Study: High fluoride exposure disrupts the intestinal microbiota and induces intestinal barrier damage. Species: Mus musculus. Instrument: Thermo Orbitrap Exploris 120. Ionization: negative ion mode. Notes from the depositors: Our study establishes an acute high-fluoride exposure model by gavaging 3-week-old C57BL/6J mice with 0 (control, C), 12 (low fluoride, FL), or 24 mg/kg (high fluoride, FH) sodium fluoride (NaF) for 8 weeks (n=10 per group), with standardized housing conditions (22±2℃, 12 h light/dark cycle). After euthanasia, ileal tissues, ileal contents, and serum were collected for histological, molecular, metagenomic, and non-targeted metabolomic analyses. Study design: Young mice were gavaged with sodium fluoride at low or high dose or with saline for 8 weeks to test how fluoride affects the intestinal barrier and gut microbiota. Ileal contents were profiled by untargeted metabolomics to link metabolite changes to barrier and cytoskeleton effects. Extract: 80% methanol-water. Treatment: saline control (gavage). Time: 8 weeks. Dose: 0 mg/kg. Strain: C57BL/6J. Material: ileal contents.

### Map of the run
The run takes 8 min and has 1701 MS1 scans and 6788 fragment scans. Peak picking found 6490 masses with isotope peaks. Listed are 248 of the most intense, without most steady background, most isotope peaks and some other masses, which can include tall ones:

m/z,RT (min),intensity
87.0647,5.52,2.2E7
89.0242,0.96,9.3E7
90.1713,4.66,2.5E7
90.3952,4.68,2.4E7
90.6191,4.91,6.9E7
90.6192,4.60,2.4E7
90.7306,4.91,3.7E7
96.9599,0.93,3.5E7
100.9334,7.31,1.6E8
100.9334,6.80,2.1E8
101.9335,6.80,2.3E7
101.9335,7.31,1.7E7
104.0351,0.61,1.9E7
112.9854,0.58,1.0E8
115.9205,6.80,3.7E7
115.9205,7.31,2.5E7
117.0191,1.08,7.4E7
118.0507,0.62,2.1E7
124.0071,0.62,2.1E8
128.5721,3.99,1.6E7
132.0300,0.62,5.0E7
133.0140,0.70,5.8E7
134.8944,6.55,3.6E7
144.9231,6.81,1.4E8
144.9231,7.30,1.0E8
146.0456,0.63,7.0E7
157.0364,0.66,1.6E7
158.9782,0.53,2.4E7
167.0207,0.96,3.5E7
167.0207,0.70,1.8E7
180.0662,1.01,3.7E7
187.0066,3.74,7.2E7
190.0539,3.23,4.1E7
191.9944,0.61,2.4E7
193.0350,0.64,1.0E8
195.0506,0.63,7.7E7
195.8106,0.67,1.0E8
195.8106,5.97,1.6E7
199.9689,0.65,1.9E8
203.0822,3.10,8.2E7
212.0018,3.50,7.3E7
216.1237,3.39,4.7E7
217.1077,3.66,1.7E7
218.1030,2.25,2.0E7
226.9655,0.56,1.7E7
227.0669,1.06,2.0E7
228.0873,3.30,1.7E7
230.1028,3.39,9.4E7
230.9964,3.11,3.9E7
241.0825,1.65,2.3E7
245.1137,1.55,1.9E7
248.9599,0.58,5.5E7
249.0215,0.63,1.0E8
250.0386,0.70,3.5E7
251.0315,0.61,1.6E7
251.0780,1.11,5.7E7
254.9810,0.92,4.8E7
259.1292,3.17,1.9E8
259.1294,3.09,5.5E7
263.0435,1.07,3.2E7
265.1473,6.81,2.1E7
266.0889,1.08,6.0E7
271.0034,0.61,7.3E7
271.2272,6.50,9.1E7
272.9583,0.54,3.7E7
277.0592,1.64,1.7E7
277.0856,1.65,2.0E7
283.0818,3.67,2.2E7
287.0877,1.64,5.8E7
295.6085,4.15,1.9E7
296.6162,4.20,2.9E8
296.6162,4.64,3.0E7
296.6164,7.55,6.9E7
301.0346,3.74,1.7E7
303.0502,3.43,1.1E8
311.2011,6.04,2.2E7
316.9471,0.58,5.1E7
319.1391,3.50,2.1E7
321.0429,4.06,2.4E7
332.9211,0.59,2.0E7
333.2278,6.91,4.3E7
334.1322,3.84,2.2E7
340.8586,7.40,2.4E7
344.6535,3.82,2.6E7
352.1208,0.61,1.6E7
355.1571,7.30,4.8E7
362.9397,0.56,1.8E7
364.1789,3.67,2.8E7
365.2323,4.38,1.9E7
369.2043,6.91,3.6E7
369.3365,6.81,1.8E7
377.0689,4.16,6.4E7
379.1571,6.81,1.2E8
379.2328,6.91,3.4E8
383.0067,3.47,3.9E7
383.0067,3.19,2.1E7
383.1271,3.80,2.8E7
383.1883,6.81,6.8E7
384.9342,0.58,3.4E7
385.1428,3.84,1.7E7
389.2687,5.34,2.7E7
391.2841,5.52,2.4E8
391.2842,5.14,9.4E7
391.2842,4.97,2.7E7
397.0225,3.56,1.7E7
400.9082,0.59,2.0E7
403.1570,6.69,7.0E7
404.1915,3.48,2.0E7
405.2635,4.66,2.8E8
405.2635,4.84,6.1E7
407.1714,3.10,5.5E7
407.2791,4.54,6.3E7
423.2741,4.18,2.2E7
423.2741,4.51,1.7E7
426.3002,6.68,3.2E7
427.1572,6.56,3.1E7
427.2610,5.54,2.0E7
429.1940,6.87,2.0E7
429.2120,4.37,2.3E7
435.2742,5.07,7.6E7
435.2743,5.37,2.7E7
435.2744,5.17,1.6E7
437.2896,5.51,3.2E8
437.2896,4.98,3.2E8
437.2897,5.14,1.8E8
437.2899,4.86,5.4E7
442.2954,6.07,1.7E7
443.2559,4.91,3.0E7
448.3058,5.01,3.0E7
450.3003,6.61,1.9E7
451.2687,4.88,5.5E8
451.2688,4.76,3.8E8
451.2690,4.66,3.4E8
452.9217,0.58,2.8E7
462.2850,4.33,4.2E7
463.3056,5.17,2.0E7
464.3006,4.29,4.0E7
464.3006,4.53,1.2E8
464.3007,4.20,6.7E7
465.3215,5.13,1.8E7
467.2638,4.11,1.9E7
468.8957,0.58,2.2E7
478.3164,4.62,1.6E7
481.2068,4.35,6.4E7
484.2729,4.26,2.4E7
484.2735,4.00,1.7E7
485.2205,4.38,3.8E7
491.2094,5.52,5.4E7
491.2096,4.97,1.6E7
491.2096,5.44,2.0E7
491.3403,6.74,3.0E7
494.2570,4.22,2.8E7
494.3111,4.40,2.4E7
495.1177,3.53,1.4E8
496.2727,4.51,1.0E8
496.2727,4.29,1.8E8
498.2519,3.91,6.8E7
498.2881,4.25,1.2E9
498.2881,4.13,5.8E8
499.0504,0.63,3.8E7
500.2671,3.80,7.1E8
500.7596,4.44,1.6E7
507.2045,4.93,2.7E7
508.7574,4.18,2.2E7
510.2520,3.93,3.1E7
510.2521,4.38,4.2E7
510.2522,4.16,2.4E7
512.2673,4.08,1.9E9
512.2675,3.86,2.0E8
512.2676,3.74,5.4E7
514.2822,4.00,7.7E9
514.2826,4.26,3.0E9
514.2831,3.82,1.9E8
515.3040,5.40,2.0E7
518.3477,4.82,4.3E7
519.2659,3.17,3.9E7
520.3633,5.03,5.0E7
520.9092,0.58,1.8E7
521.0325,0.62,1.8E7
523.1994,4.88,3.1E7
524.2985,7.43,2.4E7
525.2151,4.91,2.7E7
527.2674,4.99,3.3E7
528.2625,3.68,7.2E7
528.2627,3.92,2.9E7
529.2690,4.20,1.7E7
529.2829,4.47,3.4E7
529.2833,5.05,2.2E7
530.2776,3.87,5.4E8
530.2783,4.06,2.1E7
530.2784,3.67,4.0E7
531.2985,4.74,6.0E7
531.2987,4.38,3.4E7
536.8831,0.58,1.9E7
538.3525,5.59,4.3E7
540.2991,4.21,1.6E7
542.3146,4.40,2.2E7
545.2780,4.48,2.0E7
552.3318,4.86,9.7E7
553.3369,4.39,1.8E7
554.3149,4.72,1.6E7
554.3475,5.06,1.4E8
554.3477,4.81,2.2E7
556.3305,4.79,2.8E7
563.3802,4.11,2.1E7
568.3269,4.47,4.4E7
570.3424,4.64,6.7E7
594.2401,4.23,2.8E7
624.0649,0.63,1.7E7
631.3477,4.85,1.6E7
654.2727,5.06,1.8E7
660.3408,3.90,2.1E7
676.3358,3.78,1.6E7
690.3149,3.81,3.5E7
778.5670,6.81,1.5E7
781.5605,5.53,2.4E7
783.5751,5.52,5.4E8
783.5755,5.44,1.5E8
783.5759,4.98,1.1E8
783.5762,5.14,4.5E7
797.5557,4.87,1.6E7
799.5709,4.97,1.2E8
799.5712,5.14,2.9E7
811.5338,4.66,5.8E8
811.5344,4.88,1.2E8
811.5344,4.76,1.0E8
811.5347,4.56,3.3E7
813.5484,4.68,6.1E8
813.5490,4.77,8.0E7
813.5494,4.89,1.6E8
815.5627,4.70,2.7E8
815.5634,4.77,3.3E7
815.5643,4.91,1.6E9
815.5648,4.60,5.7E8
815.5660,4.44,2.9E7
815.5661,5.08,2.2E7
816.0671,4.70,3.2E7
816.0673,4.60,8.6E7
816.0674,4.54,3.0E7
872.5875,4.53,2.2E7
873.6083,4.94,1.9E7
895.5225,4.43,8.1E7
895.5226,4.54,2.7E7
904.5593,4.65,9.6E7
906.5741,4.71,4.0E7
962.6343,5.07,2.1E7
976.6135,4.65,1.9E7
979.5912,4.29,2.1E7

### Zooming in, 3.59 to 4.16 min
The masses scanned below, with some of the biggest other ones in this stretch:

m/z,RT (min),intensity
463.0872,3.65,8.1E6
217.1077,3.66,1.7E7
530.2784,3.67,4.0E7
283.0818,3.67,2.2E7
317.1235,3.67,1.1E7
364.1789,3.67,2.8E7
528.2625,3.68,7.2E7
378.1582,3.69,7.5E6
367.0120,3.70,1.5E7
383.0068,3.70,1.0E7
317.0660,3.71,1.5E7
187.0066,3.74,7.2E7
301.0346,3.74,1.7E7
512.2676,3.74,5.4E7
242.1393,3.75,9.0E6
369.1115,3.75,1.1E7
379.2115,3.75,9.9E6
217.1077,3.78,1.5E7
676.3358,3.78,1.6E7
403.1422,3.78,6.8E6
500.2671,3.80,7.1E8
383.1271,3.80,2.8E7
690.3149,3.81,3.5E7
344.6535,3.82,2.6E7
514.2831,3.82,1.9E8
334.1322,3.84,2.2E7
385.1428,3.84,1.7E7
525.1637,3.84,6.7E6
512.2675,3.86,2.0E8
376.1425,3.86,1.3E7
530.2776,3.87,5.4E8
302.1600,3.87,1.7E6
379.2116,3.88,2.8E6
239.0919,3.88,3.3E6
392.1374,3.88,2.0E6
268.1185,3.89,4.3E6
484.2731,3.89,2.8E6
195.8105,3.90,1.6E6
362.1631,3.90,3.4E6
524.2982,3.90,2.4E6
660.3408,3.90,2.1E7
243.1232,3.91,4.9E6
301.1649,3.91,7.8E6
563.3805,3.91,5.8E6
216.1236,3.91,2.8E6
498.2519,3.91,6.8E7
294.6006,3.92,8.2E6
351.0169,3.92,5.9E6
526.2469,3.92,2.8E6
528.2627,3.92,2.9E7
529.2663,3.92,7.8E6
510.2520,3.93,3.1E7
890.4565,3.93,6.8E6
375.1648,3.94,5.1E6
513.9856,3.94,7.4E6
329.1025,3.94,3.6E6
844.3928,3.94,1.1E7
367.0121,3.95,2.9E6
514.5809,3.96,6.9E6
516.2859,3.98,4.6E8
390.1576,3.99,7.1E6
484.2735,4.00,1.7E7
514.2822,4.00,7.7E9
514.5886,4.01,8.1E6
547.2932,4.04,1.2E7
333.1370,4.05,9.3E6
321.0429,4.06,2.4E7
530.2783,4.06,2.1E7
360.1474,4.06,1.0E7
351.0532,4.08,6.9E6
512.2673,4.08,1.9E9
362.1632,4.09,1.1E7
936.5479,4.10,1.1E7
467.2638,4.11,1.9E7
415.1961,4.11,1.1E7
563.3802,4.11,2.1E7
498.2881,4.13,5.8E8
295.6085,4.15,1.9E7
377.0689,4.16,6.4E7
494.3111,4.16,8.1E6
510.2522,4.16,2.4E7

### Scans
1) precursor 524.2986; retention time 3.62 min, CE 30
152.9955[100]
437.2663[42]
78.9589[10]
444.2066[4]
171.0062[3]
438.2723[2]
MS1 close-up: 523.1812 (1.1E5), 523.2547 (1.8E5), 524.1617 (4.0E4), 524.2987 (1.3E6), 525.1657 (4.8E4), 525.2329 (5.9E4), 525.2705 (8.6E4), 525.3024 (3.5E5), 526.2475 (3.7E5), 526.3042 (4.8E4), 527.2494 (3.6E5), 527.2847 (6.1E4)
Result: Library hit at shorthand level: LPS 18:0 | C24H48NO9P | [M-H]-.
Peak assignments:
78.9589: O3P-
152.9955: C3H6O5P-
171.0062: C3H8O6P-
437.2663: C21H42O7P- (C3H5NO2 lost)

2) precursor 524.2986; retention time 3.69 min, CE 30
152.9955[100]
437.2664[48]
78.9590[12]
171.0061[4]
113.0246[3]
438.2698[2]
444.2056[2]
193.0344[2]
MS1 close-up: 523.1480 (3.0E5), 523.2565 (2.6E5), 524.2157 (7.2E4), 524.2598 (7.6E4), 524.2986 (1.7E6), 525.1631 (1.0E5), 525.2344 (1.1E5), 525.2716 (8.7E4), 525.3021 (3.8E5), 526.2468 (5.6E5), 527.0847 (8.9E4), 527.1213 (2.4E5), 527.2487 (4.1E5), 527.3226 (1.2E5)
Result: Lipid LPS 18:0 (C24H48NO9P, [M-H]-), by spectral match.
Peak assignments:
78.9590: O3P-
152.9955: C3H6O5P-
171.0061: C3H8O6P-
437.2664: C21H42O7P- (C3H5NO2 lost)

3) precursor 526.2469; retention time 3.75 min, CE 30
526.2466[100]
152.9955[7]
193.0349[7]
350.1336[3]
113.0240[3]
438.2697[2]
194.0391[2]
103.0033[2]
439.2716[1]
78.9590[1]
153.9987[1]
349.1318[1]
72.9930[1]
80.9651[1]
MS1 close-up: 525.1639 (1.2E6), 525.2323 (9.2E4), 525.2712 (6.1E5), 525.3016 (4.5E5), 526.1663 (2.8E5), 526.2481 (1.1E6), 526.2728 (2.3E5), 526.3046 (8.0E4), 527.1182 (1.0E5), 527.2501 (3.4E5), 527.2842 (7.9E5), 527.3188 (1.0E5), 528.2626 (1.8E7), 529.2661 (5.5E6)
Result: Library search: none. Formula: undetermined.

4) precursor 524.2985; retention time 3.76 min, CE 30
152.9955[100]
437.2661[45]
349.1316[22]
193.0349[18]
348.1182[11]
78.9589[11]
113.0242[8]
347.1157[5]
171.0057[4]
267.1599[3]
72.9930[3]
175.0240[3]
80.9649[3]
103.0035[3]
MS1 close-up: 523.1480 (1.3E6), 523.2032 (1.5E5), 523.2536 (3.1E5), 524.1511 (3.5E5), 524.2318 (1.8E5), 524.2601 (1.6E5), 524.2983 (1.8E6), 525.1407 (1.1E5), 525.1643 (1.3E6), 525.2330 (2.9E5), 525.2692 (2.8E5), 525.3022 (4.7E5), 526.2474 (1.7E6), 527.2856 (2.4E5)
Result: Probably LPS 18:0, C24H48NO9P, as [M-H]-. Confidence 0.82.
Peak assignments:
78.9589: O3P-
113.0242: C5H5O3-
152.9955: C3H6O5P-
437.2661: C21H42O7P- (C3H5NO2 lost)

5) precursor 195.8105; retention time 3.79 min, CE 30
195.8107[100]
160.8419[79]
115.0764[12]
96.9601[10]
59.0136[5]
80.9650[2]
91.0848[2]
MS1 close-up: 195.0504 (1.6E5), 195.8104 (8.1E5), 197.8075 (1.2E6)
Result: Reads as inorganic or metal-containing ion. Confidence 0.65.

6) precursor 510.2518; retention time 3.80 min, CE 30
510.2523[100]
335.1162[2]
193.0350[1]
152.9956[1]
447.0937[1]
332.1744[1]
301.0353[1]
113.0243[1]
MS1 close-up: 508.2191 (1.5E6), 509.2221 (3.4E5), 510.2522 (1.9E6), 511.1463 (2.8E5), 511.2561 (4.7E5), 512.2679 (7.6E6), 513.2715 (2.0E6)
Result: Ion formula probably C26H40NO7S-. Another ion of the same compound would help confirm this. Confidence 0.66.
Peak assignments:
113.0243: C5H5O3-
193.0350: C6H9O7-
335.1162: C14H23O7S-
510.2523: precursor

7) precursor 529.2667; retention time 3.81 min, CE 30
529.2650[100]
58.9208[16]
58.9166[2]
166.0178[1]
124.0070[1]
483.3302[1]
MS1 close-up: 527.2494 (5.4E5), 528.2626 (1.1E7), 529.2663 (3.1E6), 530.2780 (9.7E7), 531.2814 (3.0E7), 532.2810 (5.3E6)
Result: Ion formula probably C26H42NO8S-. What was isolated is the M+1 isotope of that ion.

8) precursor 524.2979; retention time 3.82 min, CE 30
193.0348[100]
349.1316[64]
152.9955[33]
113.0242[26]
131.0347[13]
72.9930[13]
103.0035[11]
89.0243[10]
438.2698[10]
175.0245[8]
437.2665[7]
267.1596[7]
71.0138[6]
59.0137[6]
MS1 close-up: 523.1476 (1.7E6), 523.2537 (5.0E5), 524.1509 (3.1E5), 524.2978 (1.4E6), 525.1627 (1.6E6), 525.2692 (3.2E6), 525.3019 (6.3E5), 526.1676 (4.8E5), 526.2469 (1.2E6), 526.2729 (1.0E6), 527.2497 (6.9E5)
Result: The ion is C24H47NO9P-.

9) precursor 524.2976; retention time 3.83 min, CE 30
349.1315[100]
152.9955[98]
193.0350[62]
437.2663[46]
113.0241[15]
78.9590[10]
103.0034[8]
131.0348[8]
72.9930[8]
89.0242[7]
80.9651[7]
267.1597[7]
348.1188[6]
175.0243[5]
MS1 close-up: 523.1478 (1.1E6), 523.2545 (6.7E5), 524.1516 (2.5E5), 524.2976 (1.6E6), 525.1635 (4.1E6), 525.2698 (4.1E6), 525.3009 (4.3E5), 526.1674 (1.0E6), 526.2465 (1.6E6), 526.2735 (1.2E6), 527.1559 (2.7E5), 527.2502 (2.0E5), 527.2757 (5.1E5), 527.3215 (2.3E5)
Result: The ion is C24H47NO9P-. Confidence 1.00.
Peak assignments:
72.9930: C2HO3-
78.9590: O3P-
89.0242: C3H5O3-
103.0034: C3H3O4-
113.0241: C5H5O3-
131.0348: C5H7O4-
152.9955: C3H6O5P-
175.0243: C6H7O6-
267.1597: C15H23O4-
437.2663: C21H42O7P- (C3H5NO2 lost)

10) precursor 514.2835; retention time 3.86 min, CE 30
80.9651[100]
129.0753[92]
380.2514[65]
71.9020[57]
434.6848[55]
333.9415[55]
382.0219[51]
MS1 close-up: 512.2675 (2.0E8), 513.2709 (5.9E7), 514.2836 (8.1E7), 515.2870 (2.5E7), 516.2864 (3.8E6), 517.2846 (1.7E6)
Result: Ion formula probably C26H44NO7S-.

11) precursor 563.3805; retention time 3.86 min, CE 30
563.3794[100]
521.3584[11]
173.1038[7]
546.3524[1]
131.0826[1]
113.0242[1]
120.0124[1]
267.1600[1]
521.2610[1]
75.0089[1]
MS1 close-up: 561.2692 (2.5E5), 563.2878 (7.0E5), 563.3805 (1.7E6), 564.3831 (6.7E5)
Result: Likely Arg-CA, CC(CCC(=O)NC(CCCNC(=N)N)C(=O)O)C1CCC2C3C(O)CC4CC(O)CCC4(C)C3CC(O)C12C or a close isomer (C30H52N4O6, [M-H]-). Confidence 0.87. Class: Steroids and steroid derivatives.
Peak assignments:
75.0089: C2H3O3-
113.0242: C5H5O3-
131.0826: C5H11N2O2-
173.1038: C6H13N4O2-
267.1600: C15H23O4-
521.3584: C29H49N2O6- (CH2N2 lost)
546.3524: C30H48N3O6- (NH3 lost)
563.3794: precursor

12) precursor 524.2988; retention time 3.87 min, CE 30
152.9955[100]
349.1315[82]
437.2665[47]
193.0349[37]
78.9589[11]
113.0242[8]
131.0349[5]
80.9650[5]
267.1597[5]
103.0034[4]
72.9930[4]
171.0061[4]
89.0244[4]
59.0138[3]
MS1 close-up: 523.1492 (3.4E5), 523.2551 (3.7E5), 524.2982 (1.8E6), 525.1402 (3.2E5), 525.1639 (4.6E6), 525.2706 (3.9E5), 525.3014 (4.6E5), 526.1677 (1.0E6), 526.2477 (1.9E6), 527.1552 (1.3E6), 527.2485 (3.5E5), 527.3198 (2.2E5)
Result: Probably LPS 18:0, C24H48NO9P, as [M-H]-. Confidence 0.82.
Peak assignments:
72.9930: C2HO3-
78.9589: O3P-
103.0034: C3H3O4-
113.0242: C5H5O3-
131.0349: C5H7O4-
152.9955: C3H6O5P-
267.1597: C15H23O4-
437.2665: C21H42O7P- (C3H5NO2 lost)

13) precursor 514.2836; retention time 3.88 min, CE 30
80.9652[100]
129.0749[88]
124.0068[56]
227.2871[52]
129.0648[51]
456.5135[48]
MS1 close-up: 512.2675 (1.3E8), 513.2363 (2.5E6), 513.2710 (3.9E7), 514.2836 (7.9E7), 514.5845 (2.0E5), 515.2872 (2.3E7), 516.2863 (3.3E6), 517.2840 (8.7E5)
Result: Ion formula probably C26H44NO7S-. Confidence 0.85.
Peak assignments:
80.9652: HO3S-
124.0068: C2H6NO3S-
129.0749: C7H13S-
Structure candidates for C26H45NO7S [M-H]-, most likely first:
CC(CCC(=O)NCCS(=O)(=O)O)C1CCC2C3CC(O)C4CC(O)CCC4(C)C3CC(O)C12C (20%)
CC(CCC(=O)NCCS(=O)(=O)O)C1CCC2C3(O)CCC4CC(O)CCC4(C)C3CC(O)C12C (10%)
taurohyocholic acid, CC(CCC(=O)NCCS(=O)(=O)O)C1CCC2C3C(O)C(O)C4CC(O)CCC4(C)C3CCC12C (5%)
CC(CCC(=O)NCCS(=O)(=O)O)C1CCC2(O)C3C(O)CC4CC(O)CCC4(C)C3CCC12C (5%)
none of these (60%)

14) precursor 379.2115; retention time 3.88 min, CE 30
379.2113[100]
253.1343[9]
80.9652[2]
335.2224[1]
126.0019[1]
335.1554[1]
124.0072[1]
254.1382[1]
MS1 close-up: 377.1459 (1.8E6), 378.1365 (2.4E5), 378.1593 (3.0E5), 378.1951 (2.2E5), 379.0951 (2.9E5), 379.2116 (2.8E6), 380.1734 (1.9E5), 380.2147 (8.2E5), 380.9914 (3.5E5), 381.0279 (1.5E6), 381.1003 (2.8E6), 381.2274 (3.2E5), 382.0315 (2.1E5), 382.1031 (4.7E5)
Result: Ion formula probably C21H31O6-. This scan alone may not settle the call.

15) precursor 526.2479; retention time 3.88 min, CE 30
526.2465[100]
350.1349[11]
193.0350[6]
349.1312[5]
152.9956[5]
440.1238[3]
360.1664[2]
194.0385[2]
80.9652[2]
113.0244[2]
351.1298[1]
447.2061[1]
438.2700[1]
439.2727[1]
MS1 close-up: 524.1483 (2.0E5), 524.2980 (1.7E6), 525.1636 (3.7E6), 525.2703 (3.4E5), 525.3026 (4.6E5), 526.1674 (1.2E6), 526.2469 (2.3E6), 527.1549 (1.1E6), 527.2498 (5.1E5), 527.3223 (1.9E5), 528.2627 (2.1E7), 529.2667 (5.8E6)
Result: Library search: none. Formula: undetermined.

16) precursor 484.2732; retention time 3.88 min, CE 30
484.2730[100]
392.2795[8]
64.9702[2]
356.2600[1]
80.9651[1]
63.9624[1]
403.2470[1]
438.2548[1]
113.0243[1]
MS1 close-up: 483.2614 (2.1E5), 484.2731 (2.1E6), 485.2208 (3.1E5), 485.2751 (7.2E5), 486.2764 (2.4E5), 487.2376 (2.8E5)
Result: Ion formula probably C25H42NO6S-. Another ion of the same compound would help confirm this. Confidence 0.67.
Peak assignments:
64.9702: HO2S-
80.9651: HO3S-
113.0243: C5H5O3-
392.2795: C23H38NO4- (C2H4O2S lost)
484.2730: precursor

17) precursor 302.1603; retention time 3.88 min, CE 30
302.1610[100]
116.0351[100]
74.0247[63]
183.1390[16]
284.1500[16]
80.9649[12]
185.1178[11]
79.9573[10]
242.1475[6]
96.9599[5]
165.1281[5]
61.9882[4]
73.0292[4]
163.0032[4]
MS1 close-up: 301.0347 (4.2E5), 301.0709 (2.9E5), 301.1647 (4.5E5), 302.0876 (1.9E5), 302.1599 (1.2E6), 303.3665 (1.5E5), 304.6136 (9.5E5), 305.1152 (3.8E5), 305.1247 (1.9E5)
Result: Ion formula probably C14H24NO6-. Confidence 0.84. Class: Carboxylic acids and derivatives.
Peak assignments:
73.0292: C3H5O2-
74.0247: C2H4NO2-
116.0351: C4H6NO3-
165.1281: C11H17O-
183.1390: C11H19O2-
185.1178: C10H17O3-
284.1500: C14H22NO5- (H2O lost)
302.1610: precursor

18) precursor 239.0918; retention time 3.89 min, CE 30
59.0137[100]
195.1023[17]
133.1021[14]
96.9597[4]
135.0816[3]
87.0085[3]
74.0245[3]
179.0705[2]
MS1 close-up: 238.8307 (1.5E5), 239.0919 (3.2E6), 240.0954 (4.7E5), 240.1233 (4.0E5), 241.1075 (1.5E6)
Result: Ion C12H15O5-, likely [M-H]- of C12H16O5; structure open. Confidence 0.95.
Peak assignments:
59.0137: C2H3O2-
133.1021: C10H13-
195.1023: C11H15O3- (CO2 lost)
Structure candidates for C12H16O5 [M-H]-, most likely first:
O=C(O)CC=CCC1C(=O)CCC1CC(=O)O (in silico) (12%)
2-carboxyethyl-5-furanpentanoic acid, O=C(O)CCCCc1ccc(CCC(=O)O)o1 (7%)
O=C(O)CC1CCC2OC3CC2(CCC3=O)O1 (7%)
O=C(O)CC1CCC2OC3CC2(CC2OC23)O1 (5%)
3-methyl-5-carboxypropyl-2-furanpropanoic acid, Cc1cc(CCCC(=O)O)oc1CCC(=O)O (3%)
none of these (66%)

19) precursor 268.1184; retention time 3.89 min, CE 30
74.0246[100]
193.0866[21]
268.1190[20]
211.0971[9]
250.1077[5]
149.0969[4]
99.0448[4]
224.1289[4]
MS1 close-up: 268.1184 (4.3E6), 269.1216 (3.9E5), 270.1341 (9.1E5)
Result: The ion is C13H18NO5-. Confidence 1.00.
Peak assignments:
74.0246: C2H4NO2-
149.0969: C10H13O-
193.0866: C11H13O3- (C2H5NO2 lost)
211.0971: C11H15O4- (C2H3NO lost)
250.1077: C13H16NO4- (H2O lost)
268.1190: precursor

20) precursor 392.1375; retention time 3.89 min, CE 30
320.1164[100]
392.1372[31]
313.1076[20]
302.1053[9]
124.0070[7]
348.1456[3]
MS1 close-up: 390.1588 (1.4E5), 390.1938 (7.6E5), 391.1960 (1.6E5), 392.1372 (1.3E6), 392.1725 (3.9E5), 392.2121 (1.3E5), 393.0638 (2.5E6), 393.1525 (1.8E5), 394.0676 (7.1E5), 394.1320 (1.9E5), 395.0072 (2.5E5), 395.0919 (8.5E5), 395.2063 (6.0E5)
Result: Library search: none. Candidate ion formulas, none certain: C16H26NO8S-, score 0.51; C18H23N3O5P-, score 0.23. Under C16H26NO8S-: assigned product ions: 320.1164 C13H22NO6S-, 302.1053 C13H20NO5S-, 124.0070 C2H6NO3S-.

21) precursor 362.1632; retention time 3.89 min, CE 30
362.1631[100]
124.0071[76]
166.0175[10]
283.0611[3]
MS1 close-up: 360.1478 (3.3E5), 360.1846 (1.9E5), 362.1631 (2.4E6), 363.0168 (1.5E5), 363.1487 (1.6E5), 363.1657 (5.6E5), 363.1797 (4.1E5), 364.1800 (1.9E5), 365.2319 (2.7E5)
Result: Ion formula probably C16H28NO6S-. Confidence 0.52.
Peak assignments:
124.0071: C2H6NO3S-
166.0175: C4H8NO4S-
362.1631: precursor

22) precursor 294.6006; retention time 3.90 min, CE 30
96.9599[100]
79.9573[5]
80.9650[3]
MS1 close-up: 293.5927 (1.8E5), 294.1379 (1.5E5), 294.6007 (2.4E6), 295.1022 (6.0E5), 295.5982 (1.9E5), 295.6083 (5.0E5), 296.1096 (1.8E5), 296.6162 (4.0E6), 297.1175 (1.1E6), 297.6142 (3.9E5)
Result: Reads as multiply charged ion. Another ion of the same compound would help confirm this. Confidence 0.90.

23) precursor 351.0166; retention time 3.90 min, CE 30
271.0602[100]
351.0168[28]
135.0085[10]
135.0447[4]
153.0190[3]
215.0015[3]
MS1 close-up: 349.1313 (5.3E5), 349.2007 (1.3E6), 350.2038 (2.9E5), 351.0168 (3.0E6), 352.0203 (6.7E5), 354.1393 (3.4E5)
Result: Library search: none. Candidate ion formulas, none certain: C15H11O8S-, score 0.32. Mass differences fit SO3 to 271.0602.

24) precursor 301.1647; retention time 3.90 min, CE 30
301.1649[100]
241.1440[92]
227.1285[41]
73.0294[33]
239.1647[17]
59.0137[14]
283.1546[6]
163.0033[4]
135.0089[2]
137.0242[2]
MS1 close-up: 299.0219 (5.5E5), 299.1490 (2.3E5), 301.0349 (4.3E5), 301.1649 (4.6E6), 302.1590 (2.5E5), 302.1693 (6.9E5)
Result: The ion is C15H25O6-. Confidence 1.00.
Peak assignments:
59.0137: C2H3O2-
73.0294: C3H5O2-
227.1285: C12H19O4- (C3H6O2 lost)
239.1647: C14H23O3- (CH2O3 lost)
241.1440: C13H21O4- (C2H4O2 lost)
283.1546: C15H23O5- (H2O lost)
301.1649: precursor

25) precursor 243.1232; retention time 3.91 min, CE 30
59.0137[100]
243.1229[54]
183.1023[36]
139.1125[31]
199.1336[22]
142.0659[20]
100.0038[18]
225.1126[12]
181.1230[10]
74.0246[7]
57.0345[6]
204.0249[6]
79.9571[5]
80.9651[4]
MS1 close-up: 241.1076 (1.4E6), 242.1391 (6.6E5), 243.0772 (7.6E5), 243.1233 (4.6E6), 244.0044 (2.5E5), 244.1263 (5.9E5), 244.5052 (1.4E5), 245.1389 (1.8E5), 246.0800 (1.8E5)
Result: The ion is C12H19O5-. Confidence 1.00.
Peak assignments:
57.0345: C3H5O-
59.0137: C2H3O2-
139.1125: C9H15O-
181.1230: C11H17O2- (CH2O3 lost)
183.1023: C10H15O3- (C2H4O2 lost)
199.1336: C11H19O3- (CO2 lost)
225.1126: C12H17O4- (H2O lost)
243.1229: precursor

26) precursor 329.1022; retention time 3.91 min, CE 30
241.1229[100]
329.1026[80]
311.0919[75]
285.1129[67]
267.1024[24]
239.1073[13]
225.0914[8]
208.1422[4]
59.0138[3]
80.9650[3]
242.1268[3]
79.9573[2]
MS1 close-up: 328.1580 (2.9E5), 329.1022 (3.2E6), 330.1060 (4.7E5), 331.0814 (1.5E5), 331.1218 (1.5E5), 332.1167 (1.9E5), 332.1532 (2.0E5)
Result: Ion C18H17O6-, likely [M-H]- of C18H18O6; structure open. Confidence 0.99.
Peak assignments:
225.0914: C15H13O2-
239.1073: C16H15O2- (C2H2O4 lost)
241.1229: C16H17O2- (C2O4 lost)
267.1024: C17H15O3- (CH2O3 lost)
285.1129: C17H17O4- (CO2 lost)
311.0919: C18H15O5- (H2O lost)
329.1026: precursor
Structure candidates for C18H18O6 [M-H]-, most likely first:
O=C(O)CCc1ccc(O)c(-c2cc(CCC(=O)O)ccc2O)c1 (45%)
CCc1cc(Cc2cc(C)c(O)c(C(=O)O)c2)cc(C(=O)O)c1O (6%)
O=C(O)CCc1ccc(O)c(-c2ccc(O)c(CCC(=O)O)c2)c1 (in silico) (3%)
none of these (46%)

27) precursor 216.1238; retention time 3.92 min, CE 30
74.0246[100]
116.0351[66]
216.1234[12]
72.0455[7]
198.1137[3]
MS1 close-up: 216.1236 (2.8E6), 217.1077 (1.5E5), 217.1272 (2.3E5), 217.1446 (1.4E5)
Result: Ion C10H18NO4-, likely [M-H]- of C10H19NO4; structure open. Confidence 1.00.
Peak assignments:
72.0455: C3H6NO-
74.0246: C2H4NO2-
116.0351: C4H6NO3-
216.1234: precursor
Structure candidates for C10H19NO4 [M-H]-, most likely first:
2-(3-hydroxyoctanoylamino)acetic acid, CCCCCC(O)CC(=O)NCC(=O)O (in silico) (15%)
none of these (85%)

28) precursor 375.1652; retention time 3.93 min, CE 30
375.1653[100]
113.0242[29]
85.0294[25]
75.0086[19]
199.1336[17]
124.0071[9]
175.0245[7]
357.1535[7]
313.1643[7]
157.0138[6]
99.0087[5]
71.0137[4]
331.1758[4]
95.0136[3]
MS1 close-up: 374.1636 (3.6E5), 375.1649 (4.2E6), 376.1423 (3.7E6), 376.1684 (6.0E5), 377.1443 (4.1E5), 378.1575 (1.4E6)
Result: The ion is C17H27O9-. Confidence 1.00.
Peak assignments:
71.0137: C3H3O2-
75.0086: C2H3O3-
85.0294: C4H5O2-
95.0136: C5H3O2-
99.0087: C4H3O3-
113.0242: C5H5O3-
157.0138: C6H5O5-
175.0245: C6H7O6-
199.1336: C11H19O3-
313.1643: C16H25O6- (CH2O3 lost)
331.1758: C16H27O7- (CO2 lost)
375.1653: precursor

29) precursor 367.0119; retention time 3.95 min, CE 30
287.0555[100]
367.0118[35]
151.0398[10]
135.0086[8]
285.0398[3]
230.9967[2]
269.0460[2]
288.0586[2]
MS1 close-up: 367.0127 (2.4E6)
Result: Ion C15H11O9S-, likely [M-H]- of C15H12O9S; structure open. Confidence 0.97.
Peak assignments:
151.0398: C8H7O3-
287.0555: C15H11O6- (SO3 lost)
367.0118: precursor

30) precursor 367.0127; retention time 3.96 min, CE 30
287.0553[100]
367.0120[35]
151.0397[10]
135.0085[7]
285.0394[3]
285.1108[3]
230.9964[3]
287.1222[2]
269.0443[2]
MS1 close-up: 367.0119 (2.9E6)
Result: Ion C15H11O9S-, likely [M-H]- of C15H12O9S; structure open. Confidence 0.97.
Peak assignments:
151.0397: C8H7O3-
287.0553: C15H11O6- (SO3 lost)
367.0120: precursor

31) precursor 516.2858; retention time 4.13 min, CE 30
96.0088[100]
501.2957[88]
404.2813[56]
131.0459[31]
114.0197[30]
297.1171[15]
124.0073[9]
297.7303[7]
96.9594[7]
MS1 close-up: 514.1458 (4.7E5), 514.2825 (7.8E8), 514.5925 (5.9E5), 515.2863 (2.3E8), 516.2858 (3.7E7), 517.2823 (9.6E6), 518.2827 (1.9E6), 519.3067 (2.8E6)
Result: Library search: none. Formula: undetermined.

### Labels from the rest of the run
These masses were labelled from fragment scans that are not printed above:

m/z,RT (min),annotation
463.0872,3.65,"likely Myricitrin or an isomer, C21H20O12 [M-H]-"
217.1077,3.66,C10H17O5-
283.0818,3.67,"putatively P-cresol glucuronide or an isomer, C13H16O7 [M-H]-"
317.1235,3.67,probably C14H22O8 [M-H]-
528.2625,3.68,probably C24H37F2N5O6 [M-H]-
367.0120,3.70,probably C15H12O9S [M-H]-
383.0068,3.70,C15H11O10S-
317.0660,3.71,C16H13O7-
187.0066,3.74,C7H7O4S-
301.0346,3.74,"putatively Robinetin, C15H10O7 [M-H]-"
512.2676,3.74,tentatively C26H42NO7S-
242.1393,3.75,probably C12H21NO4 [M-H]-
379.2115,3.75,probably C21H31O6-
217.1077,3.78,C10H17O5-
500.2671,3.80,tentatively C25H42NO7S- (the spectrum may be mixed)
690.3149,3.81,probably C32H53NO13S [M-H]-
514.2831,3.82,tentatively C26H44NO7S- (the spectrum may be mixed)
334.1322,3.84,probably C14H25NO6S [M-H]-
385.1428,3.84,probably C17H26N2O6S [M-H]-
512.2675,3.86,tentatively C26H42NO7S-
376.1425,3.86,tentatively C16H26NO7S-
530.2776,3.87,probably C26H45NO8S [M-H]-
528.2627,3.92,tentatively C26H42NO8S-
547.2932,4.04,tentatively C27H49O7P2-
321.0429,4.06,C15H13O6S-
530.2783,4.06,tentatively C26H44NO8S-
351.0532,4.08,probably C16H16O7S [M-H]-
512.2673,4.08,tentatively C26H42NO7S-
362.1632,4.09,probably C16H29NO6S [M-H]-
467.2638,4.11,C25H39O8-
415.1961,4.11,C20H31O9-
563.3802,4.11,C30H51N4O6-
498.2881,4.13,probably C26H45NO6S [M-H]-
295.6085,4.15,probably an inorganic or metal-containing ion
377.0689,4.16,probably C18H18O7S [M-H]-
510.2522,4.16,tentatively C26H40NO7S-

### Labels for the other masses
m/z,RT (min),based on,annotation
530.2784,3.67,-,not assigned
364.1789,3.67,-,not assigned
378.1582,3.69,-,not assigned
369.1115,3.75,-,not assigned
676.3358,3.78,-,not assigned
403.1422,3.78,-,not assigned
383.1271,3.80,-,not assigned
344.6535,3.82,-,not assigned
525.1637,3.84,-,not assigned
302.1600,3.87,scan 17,tentatively C14H24NO6-
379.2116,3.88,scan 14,tentatively C21H31O6-
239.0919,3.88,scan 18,probably C12H16O5 [M-H]-
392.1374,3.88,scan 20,not assigned
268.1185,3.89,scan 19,C13H18NO5-
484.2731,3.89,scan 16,tentatively C25H42NO6S-
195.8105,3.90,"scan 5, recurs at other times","probably an inorganic or metal-containing ion (perhaps background, or a peak's tail)"
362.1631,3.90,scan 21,tentatively C16H28NO6S-
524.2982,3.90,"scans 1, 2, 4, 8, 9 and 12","putatively LPS 18:0, C24H48NO9P [M-H]-"
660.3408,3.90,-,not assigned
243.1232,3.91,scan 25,C12H19O5-
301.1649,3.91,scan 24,C15H25O6-
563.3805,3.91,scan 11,"likely Arg-CA or an isomer, C30H52N4O6 [M-H]-"
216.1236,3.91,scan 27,probably C10H19NO4 [M-H]-
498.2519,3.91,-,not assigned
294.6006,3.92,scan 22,probably a multiply charged ion
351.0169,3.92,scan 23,not assigned
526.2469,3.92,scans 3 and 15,not assigned
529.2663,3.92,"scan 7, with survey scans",probably an isotope peak of 528.2627
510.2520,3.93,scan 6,tentatively C26H40NO7S-
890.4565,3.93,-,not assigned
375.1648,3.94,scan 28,C17H27O9-
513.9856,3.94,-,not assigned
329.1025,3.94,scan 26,probably C18H18O6 [M-H]-
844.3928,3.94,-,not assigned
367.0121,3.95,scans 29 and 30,probably C15H12O9S [M-H]-
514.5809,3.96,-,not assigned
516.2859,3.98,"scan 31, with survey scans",probably an isotope peak of 514.2822
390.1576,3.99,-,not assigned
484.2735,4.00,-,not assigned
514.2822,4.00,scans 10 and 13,tentatively C26H44NO7S-
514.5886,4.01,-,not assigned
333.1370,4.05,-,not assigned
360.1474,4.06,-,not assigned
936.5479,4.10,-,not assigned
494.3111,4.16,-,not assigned